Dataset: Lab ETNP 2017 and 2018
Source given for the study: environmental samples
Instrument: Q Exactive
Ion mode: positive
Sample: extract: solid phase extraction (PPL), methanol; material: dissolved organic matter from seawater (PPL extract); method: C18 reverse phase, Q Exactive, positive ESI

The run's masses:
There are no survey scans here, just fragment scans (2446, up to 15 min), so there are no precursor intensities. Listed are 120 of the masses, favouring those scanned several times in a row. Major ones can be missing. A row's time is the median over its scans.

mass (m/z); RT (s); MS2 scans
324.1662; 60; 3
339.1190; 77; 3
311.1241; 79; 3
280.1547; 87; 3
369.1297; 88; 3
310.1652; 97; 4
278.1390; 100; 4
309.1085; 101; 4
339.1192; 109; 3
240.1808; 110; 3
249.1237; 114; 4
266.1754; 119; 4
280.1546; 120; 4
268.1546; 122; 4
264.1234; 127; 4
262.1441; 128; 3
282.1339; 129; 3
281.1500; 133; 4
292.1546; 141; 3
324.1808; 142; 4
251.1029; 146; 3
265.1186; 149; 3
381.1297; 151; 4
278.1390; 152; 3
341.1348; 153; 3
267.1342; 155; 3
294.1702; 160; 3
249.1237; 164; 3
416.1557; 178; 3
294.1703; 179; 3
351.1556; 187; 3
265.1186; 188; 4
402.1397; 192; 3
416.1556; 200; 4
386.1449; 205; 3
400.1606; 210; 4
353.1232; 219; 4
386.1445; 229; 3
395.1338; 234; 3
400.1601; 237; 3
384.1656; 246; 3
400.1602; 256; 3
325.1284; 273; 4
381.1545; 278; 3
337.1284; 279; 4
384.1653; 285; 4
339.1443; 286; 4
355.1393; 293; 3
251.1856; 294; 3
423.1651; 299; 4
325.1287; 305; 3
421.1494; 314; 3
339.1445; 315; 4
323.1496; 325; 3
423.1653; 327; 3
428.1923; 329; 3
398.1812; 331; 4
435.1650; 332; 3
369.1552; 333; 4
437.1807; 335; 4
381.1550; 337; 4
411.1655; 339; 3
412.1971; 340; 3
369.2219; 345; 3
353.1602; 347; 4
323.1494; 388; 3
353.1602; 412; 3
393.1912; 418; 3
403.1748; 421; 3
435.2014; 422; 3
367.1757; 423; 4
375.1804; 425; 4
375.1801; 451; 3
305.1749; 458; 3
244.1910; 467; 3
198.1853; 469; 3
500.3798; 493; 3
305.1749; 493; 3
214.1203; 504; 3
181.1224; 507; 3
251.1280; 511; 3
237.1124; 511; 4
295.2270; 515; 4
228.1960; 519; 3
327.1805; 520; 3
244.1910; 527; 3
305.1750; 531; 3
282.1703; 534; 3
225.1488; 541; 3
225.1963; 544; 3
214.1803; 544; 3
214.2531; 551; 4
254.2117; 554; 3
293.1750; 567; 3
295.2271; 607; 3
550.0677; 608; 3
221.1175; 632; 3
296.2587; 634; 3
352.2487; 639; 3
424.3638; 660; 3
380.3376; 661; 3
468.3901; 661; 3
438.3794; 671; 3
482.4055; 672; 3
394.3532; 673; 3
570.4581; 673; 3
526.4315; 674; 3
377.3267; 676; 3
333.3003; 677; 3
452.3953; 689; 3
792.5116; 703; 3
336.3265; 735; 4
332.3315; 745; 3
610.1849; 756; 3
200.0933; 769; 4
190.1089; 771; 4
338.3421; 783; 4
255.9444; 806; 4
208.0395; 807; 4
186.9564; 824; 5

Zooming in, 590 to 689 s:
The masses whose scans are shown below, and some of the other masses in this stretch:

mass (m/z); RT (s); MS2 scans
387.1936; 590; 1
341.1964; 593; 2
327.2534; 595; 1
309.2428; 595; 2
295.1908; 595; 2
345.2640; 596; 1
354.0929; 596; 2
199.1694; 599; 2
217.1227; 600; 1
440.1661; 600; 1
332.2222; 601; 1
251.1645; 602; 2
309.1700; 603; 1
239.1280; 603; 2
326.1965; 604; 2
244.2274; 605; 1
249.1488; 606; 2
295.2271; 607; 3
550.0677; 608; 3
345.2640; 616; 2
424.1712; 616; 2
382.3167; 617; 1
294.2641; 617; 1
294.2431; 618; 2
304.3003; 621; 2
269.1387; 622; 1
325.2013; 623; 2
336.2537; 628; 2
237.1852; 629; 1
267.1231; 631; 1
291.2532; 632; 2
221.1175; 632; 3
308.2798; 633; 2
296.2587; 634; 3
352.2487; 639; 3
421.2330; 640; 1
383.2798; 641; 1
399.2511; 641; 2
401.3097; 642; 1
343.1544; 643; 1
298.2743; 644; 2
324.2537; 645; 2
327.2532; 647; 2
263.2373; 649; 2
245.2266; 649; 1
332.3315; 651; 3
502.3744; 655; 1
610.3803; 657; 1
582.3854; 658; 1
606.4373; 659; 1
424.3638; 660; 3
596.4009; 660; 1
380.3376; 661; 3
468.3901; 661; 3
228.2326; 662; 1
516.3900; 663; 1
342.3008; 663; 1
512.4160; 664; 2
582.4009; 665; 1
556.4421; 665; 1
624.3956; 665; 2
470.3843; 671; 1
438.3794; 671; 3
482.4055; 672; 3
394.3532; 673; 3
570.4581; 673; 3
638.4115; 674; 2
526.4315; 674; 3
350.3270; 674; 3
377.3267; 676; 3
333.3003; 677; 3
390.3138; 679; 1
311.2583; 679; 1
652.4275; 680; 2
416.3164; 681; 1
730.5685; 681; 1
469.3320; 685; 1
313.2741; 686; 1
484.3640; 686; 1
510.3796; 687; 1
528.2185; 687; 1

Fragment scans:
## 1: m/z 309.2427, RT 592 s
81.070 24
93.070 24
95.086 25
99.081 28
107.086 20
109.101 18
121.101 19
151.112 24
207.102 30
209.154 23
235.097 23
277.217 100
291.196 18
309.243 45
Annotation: Composition C19H33O3+; not identified further. Estimated probability 1.00.

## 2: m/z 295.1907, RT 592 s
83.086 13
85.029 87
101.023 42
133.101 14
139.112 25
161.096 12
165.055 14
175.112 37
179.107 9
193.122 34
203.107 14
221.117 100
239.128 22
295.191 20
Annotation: Ion C17H27O4+, likely [M+H]+ of C17H26O4; structure open. Estimated probability 0.87.

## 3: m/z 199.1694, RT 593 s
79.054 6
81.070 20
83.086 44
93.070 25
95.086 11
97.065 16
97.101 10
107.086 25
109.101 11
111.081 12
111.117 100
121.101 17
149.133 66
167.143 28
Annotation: Peaks explained: 167.143 C11H19O+, 149.133 C11H17+, 111.117 C8H15+, 107.086 C8H11+, 93.070 C7H9+, 83.086 C6H11+. Ion C12H23O2+, likely [M+H]+ of C12H22O2; structure open. Estimated probability 0.74.

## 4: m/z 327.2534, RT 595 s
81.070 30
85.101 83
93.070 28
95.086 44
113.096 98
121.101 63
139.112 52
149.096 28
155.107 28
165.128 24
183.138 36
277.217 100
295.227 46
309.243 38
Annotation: Assigned product ions: 277.217 C18H29O2+, 113.096 C7H13O+, 85.101 C6H13+. Ion C19H35O4+, likely [M+H]+ of C19H34O4; structure open. Estimated probability 0.95. Likely class: Fatty Acyls.

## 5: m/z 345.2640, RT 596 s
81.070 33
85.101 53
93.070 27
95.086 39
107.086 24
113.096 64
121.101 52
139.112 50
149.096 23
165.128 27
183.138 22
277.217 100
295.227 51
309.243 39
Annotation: Tentatively the lipid FA 18:1;O3 methyl ester (C19H36O5, [M+H]+). Estimated probability 0.54.

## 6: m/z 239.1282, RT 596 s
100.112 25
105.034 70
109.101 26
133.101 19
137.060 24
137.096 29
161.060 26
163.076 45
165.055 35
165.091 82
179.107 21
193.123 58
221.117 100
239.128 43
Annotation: Composition C13H19O4+; not identified further. This ion alone may not settle the call. Estimated probability 0.98.

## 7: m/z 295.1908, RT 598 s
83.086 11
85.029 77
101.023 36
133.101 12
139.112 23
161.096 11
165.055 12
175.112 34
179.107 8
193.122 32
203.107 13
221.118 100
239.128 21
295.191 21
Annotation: Fragments: 221.118 C13H17O3+, 193.122 C12H17O2+, 175.112 C12H15O+, 139.112 C9H15O+, 101.023 C4H5O3+, 85.029 C4H5O2+. Ion C17H27O4+, likely [M+H]+ of C17H26O4; structure open. Estimated probability 0.87.

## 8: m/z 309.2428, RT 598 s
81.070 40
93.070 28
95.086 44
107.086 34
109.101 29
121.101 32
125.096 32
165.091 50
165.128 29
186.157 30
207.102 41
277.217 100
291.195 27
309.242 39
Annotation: Appears at about the same time as scan 5, and the two masses fit one molecule, C19H36O5, as [M+H]+ there and [M+H-2H2O]+ here. The ion is then C19H33O3+.

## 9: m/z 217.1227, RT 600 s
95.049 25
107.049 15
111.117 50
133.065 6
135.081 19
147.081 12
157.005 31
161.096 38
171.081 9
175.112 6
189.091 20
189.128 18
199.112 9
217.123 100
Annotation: Composition C14H17O2+; not identified further. Estimated probability 0.99.

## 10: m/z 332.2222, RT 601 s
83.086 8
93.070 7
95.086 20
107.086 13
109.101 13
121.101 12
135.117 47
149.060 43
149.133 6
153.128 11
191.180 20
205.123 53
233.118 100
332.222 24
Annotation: Composition C20H30NO3+; not identified further. Estimated probability 0.99.

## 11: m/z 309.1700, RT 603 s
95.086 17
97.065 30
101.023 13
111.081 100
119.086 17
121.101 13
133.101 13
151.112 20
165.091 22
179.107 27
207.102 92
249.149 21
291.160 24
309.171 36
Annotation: Composition C17H25O5+; not identified further. Estimated probability 0.97.

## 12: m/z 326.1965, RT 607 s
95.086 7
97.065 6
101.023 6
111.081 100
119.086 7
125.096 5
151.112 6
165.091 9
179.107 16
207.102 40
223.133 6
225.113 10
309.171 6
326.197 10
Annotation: Assigned product ions: 207.102 C12H15O3+, 179.107 C11H15O2+, 111.081 C7H11O+. Ion C17H28NO5+, likely [M+NH4]+ of C17H24O5; structure open. Estimated probability 0.80.

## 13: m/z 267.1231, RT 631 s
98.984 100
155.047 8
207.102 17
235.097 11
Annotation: Ion formula probably C14H19O5+. This scan alone may not settle the call. Much of the strong signal is not assigned to this ion.

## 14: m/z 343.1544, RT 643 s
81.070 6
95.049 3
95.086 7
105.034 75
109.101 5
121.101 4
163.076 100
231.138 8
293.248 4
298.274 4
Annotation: [M+H]+ of C20H22O5; best candidate, uncertain: Di(propylene glycol) dibenzoate, CC(COCC(C)OC(=O)c1ccccc1)OC(=O)c1ccccc1. Estimated probability 0.50. Likely class: Benzene and substituted derivatives.
Ranked candidates for C20H22O5 [M+H]+: Di(propylene glycol) dibenzoate, CC(COCC(C)OC(=O)c1ccccc1)OC(=O)c1ccccc1 0.50; 2-(2-benzoyloxypropoxy)propyl benzoate, CC(COC(=O)c1ccccc1)OCC(C)OC(=O)c1ccccc1 0.22; 3-(3-benzoyloxypropoxy)propyl benzoate, O=C(OCCCOCCCOC(=O)c1ccccc1)c1ccccc1 0.12; 2-(1-benzoyloxypropan-2-yloxy)propyl benzoate, CC(COC(=O)c1ccccc1)OC(C)COC(=O)c1ccccc1 0.06; not listed 0.10

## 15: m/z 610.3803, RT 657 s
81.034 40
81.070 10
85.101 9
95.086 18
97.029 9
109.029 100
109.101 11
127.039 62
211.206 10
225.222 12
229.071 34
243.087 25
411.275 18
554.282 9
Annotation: Ion C29H56NO12+, likely [M+NH4]+ of C29H52O12; structure open. Estimated probability 0.97. Likely class: Saccharolipids.

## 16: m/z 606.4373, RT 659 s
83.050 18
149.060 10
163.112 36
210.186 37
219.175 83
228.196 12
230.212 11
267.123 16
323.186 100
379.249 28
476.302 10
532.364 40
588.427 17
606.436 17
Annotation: Ion C35H60NO7+, likely [M+H]+ of C35H59NO7; structure open. Estimated probability 0.79.

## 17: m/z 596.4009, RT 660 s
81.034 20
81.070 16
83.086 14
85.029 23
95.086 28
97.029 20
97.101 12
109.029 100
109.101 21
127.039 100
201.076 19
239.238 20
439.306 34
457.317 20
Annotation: Ion C29H58NO11+, likely [M+NH4]+ of C29H54O11; structure open. Estimated probability 0.94. Likely class: Saccharolipids.

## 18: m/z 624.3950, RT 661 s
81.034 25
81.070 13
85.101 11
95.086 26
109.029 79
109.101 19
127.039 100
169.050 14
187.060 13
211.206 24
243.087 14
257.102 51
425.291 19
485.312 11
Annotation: Ion C30H58NO12+, likely [M+NH4]+ of C30H54O12; structure open. Estimated probability 0.99. Likely class: Saccharolipids.

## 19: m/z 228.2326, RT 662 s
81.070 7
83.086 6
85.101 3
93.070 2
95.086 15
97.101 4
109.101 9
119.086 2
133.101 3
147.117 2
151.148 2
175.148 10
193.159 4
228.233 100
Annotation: Composition C14H30NO+; not identified further. Estimated probability 0.97.

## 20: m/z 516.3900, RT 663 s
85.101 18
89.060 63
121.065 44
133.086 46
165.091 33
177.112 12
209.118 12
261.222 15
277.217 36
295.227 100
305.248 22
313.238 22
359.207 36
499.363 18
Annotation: Ion C28H54NO7+, likely [M+NH4]+ of C28H50O7; structure open. Estimated probability 1.00.

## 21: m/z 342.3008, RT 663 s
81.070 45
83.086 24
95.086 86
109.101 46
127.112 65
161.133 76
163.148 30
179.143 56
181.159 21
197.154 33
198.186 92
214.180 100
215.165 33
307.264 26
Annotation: Fragments: 214.180 C12H24NO2+, 198.186 C12H24NO+, 95.086 C7H11+. Composition C20H40NO3+; not identified further. Estimated probability 0.91.

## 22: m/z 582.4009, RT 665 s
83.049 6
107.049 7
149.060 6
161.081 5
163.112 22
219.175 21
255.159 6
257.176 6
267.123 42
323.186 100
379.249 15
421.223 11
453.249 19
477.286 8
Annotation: Ion C32H56NO8+, likely [M+NH4]+ of C32H52O8; structure open. Estimated probability 0.92.

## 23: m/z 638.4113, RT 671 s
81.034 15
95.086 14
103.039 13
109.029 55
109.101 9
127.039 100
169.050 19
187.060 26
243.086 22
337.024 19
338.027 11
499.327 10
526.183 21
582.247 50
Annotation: Assigned ions: 127.039 C6H7O3+, 109.029 C6H5O2+. Ion C31H60NO12+, likely [M+NH4]+ of C31H56O12; structure open. Estimated probability 0.97.

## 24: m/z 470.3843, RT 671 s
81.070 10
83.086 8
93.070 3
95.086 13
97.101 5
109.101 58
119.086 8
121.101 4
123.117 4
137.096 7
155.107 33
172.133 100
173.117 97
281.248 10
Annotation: Composition C27H52NO5+; not identified further. Estimated probability 0.94.

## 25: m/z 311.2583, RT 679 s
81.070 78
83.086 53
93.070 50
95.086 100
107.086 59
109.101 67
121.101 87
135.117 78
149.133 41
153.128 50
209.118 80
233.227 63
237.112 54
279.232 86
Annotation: Probably FA 18:2;O methyl ester, C19H34O3, as [M+H]+. Estimated probability 0.78.

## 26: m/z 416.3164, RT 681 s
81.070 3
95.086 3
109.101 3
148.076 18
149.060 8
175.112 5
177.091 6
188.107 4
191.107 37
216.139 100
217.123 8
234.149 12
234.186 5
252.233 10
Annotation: Composition C26H42NO3+; not identified further. Estimated probability 0.98.

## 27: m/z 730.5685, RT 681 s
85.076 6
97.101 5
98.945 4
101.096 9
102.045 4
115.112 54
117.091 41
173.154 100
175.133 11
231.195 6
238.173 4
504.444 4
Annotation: Ion C37H80NO12+, likely [M+NH4]+ of C37H76O12; structure open. Estimated probability 0.91.
Ranked candidates for C37H76O12 [M+NH4]+: CCCCOCC(C)OCC(C)OCC(C)OCC(C)OCC(C)OCC(C)OCC(C)OCC(C)OCC(C)OCC(C)OCC(C)O 0.38; CCCCOC(C)COC(C)COC(C)COC(C)COC(C)COC(C)COC(C)COC(C)COC(C)COC(C)COC(C)CO 0.13; CCCCOCCCOCCCOCCCOCCCOCCCOCCCOCCCOCCCOCCCOCCCOCCCO 0.03; not listed 0.46

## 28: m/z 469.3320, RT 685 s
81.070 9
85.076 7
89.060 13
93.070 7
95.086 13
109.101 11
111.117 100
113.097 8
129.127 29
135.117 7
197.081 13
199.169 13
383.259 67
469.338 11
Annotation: Fragments: 383.259 C25H35O3+, 199.169 C12H23O2+, 197.081 C10H13O4+, 129.127 C8H17O+, 111.117 C8H15+, 95.086 C7H11+. Composition C30H45O4+; not identified further. Estimated probability 0.94.

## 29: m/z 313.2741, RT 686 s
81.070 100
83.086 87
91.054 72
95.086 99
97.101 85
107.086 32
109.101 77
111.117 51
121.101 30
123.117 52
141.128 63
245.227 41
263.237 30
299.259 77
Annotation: Assigned product ions: 299.259 C18H35O3+, 109.101 C8H13+, 97.101 C7H13+, 95.086 C7H11+, 83.086 C6H11+, 81.070 C6H9+. Composition C19H37O3+; not identified further. Estimated probability 1.00. Likely class: Fatty Acyls.

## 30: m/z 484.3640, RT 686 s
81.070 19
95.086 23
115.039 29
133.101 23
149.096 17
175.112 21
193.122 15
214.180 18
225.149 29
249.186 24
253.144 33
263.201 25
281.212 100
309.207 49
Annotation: Ion C27H50NO6+, likely [M+NH4]+ of C27H46O6; structure open. Estimated probability 0.95.

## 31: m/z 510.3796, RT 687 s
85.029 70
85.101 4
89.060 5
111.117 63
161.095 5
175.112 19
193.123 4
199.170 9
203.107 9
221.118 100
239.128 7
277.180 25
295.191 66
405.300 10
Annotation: Composition C29H52NO6+; not identified further. Estimated probability 0.97.

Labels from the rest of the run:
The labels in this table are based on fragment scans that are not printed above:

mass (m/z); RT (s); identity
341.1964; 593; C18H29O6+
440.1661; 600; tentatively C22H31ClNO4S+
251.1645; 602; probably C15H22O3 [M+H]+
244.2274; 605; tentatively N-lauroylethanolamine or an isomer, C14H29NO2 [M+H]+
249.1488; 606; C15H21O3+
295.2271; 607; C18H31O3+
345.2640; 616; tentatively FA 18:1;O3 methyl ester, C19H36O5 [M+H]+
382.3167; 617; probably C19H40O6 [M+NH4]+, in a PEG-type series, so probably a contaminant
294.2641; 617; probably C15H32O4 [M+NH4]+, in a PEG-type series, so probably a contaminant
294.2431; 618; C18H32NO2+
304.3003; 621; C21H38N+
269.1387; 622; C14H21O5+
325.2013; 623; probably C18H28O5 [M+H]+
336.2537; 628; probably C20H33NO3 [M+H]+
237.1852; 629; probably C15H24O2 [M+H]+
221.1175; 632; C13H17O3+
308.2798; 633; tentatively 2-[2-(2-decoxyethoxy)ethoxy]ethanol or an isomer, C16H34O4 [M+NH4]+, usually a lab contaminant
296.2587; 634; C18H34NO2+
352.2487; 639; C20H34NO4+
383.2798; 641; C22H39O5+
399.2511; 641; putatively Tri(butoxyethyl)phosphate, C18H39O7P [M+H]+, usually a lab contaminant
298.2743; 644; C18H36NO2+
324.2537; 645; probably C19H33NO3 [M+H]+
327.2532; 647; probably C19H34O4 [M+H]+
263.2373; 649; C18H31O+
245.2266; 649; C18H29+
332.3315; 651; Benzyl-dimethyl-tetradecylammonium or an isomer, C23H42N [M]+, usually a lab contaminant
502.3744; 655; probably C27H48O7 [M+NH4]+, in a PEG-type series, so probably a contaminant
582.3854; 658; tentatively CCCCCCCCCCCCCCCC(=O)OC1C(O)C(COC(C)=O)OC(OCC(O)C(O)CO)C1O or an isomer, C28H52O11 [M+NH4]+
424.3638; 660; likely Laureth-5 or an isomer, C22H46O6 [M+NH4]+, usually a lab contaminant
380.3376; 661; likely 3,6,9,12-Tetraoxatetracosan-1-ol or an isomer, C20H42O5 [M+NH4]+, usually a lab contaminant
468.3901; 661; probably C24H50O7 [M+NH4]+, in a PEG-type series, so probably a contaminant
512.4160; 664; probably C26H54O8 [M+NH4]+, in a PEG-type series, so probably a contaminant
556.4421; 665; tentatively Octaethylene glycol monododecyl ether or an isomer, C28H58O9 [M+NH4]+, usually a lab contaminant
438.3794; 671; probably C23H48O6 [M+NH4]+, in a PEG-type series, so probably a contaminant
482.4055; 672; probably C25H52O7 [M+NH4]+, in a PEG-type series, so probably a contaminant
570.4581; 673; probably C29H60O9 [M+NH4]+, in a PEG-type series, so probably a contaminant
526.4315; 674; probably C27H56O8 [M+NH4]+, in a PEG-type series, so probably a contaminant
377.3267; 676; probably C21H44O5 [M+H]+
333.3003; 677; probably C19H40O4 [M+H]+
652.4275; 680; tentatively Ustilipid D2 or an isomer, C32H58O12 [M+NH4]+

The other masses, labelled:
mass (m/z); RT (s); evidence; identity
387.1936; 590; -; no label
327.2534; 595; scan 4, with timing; probably [M+H-H2O]+ of the molecule that gives 345.2640 (tentatively FA 18:1;O3 methyl ester)
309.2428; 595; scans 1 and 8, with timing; probably [M+H-2H2O]+ of the molecule that gives 345.2640 (tentatively FA 18:1;O3 methyl ester)
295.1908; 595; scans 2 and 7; probably C17H26O4 [M+H]+
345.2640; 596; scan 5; tentatively FA 18:1;O3 methyl ester, C19H36O5 [M+H]+
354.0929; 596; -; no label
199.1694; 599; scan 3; probably C12H22O2 [M+H]+
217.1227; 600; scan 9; C14H17O2+
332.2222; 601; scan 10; C20H30NO3+
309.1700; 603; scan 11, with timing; probably [M+H]+ of the molecule that gives 326.1965 (C17H24O5)
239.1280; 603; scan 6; probably C13H19O4+
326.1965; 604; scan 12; probably C17H24O5 [M+NH4]+
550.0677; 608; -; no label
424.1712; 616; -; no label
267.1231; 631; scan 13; tentatively C14H19O5+ (the spectrum may be mixed)
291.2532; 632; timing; probably [M+H]+ of the molecule that gives 308.2798 (tentatively 2-[2-(2-decoxyethoxy)ethoxy]ethanol or an isomer), usually a lab contaminant
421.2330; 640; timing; probably [M+Na]+ of the molecule that gives 399.2511 (putatively Tri(butoxyethyl)phosphate), usually a lab contaminant
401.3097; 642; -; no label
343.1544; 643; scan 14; tentatively Di(propylene glycol) dibenzoate, C20H22O5 [M+H]+, usually a lab contaminant
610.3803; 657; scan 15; probably C29H52O12 [M+NH4]+
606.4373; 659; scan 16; probably C35H59NO7 [M+H]+
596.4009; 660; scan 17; probably C29H54O11 [M+NH4]+
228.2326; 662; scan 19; C14H30NO+
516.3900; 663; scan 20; probably C28H50O7 [M+NH4]+
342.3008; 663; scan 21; C20H40NO3+
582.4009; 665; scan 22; probably C32H52O8 [M+NH4]+
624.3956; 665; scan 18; probably C30H54O12 [M+NH4]+
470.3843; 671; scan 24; C27H52NO5+
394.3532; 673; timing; probably [M+NH4]+ of the molecule that gives 377.3267 (C21H44O5)
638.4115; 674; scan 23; probably C31H56O12 [M+NH4]+
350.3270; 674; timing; probably [M+NH4]+ of the molecule that gives 333.3003 (C19H40O4)
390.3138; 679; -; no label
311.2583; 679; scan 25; likely FA 18:2;O methyl ester, C19H34O3 [M+H]+
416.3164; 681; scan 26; C26H42NO3+
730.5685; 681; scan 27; probably C37H76O12 [M+NH4]+
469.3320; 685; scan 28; C30H45O4+
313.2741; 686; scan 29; C19H37O3+
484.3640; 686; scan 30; probably C27H46O6 [M+NH4]+
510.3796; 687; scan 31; C29H52NO6+
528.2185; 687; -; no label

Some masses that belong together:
- At 596 s, 3 masses probably come from one molecule, tentatively FA 18:1;O3 methyl ester (C19H36O5): 345.2640 [M+H]+, 327.2534 [M+H-H2O]+ and 309.2428 [M+H-2H2O]+.
- At 604 s, 2 masses probably come from one molecule, C17H24O5: 326.1965 [M+NH4]+ and 309.1700 [M+H]+.
- At 633 s, 2 masses probably come from one molecule, tentatively 2-[2-(2-decoxyethoxy)ethoxy]ethanol or an isomer (C16H34O4), usually a lab contaminant: 308.2798 [M+NH4]+ and 291.2532 [M+H]+.
- At 641 s, 2 masses probably come from one molecule, putatively Tri(butoxyethyl)phosphate (C18H39O7P), usually a lab contaminant: 399.2511 [M+H]+ and 421.2330 [M+Na]+.
- At 676 s, 2 masses probably come from one molecule, C21H44O5: 377.3267 [M+H]+ and 394.3532 [M+NH4]+.
- At 677 s, 2 masses probably come from one molecule, C19H40O4: 333.3003 [M+H]+ and 350.3270 [M+NH4]+.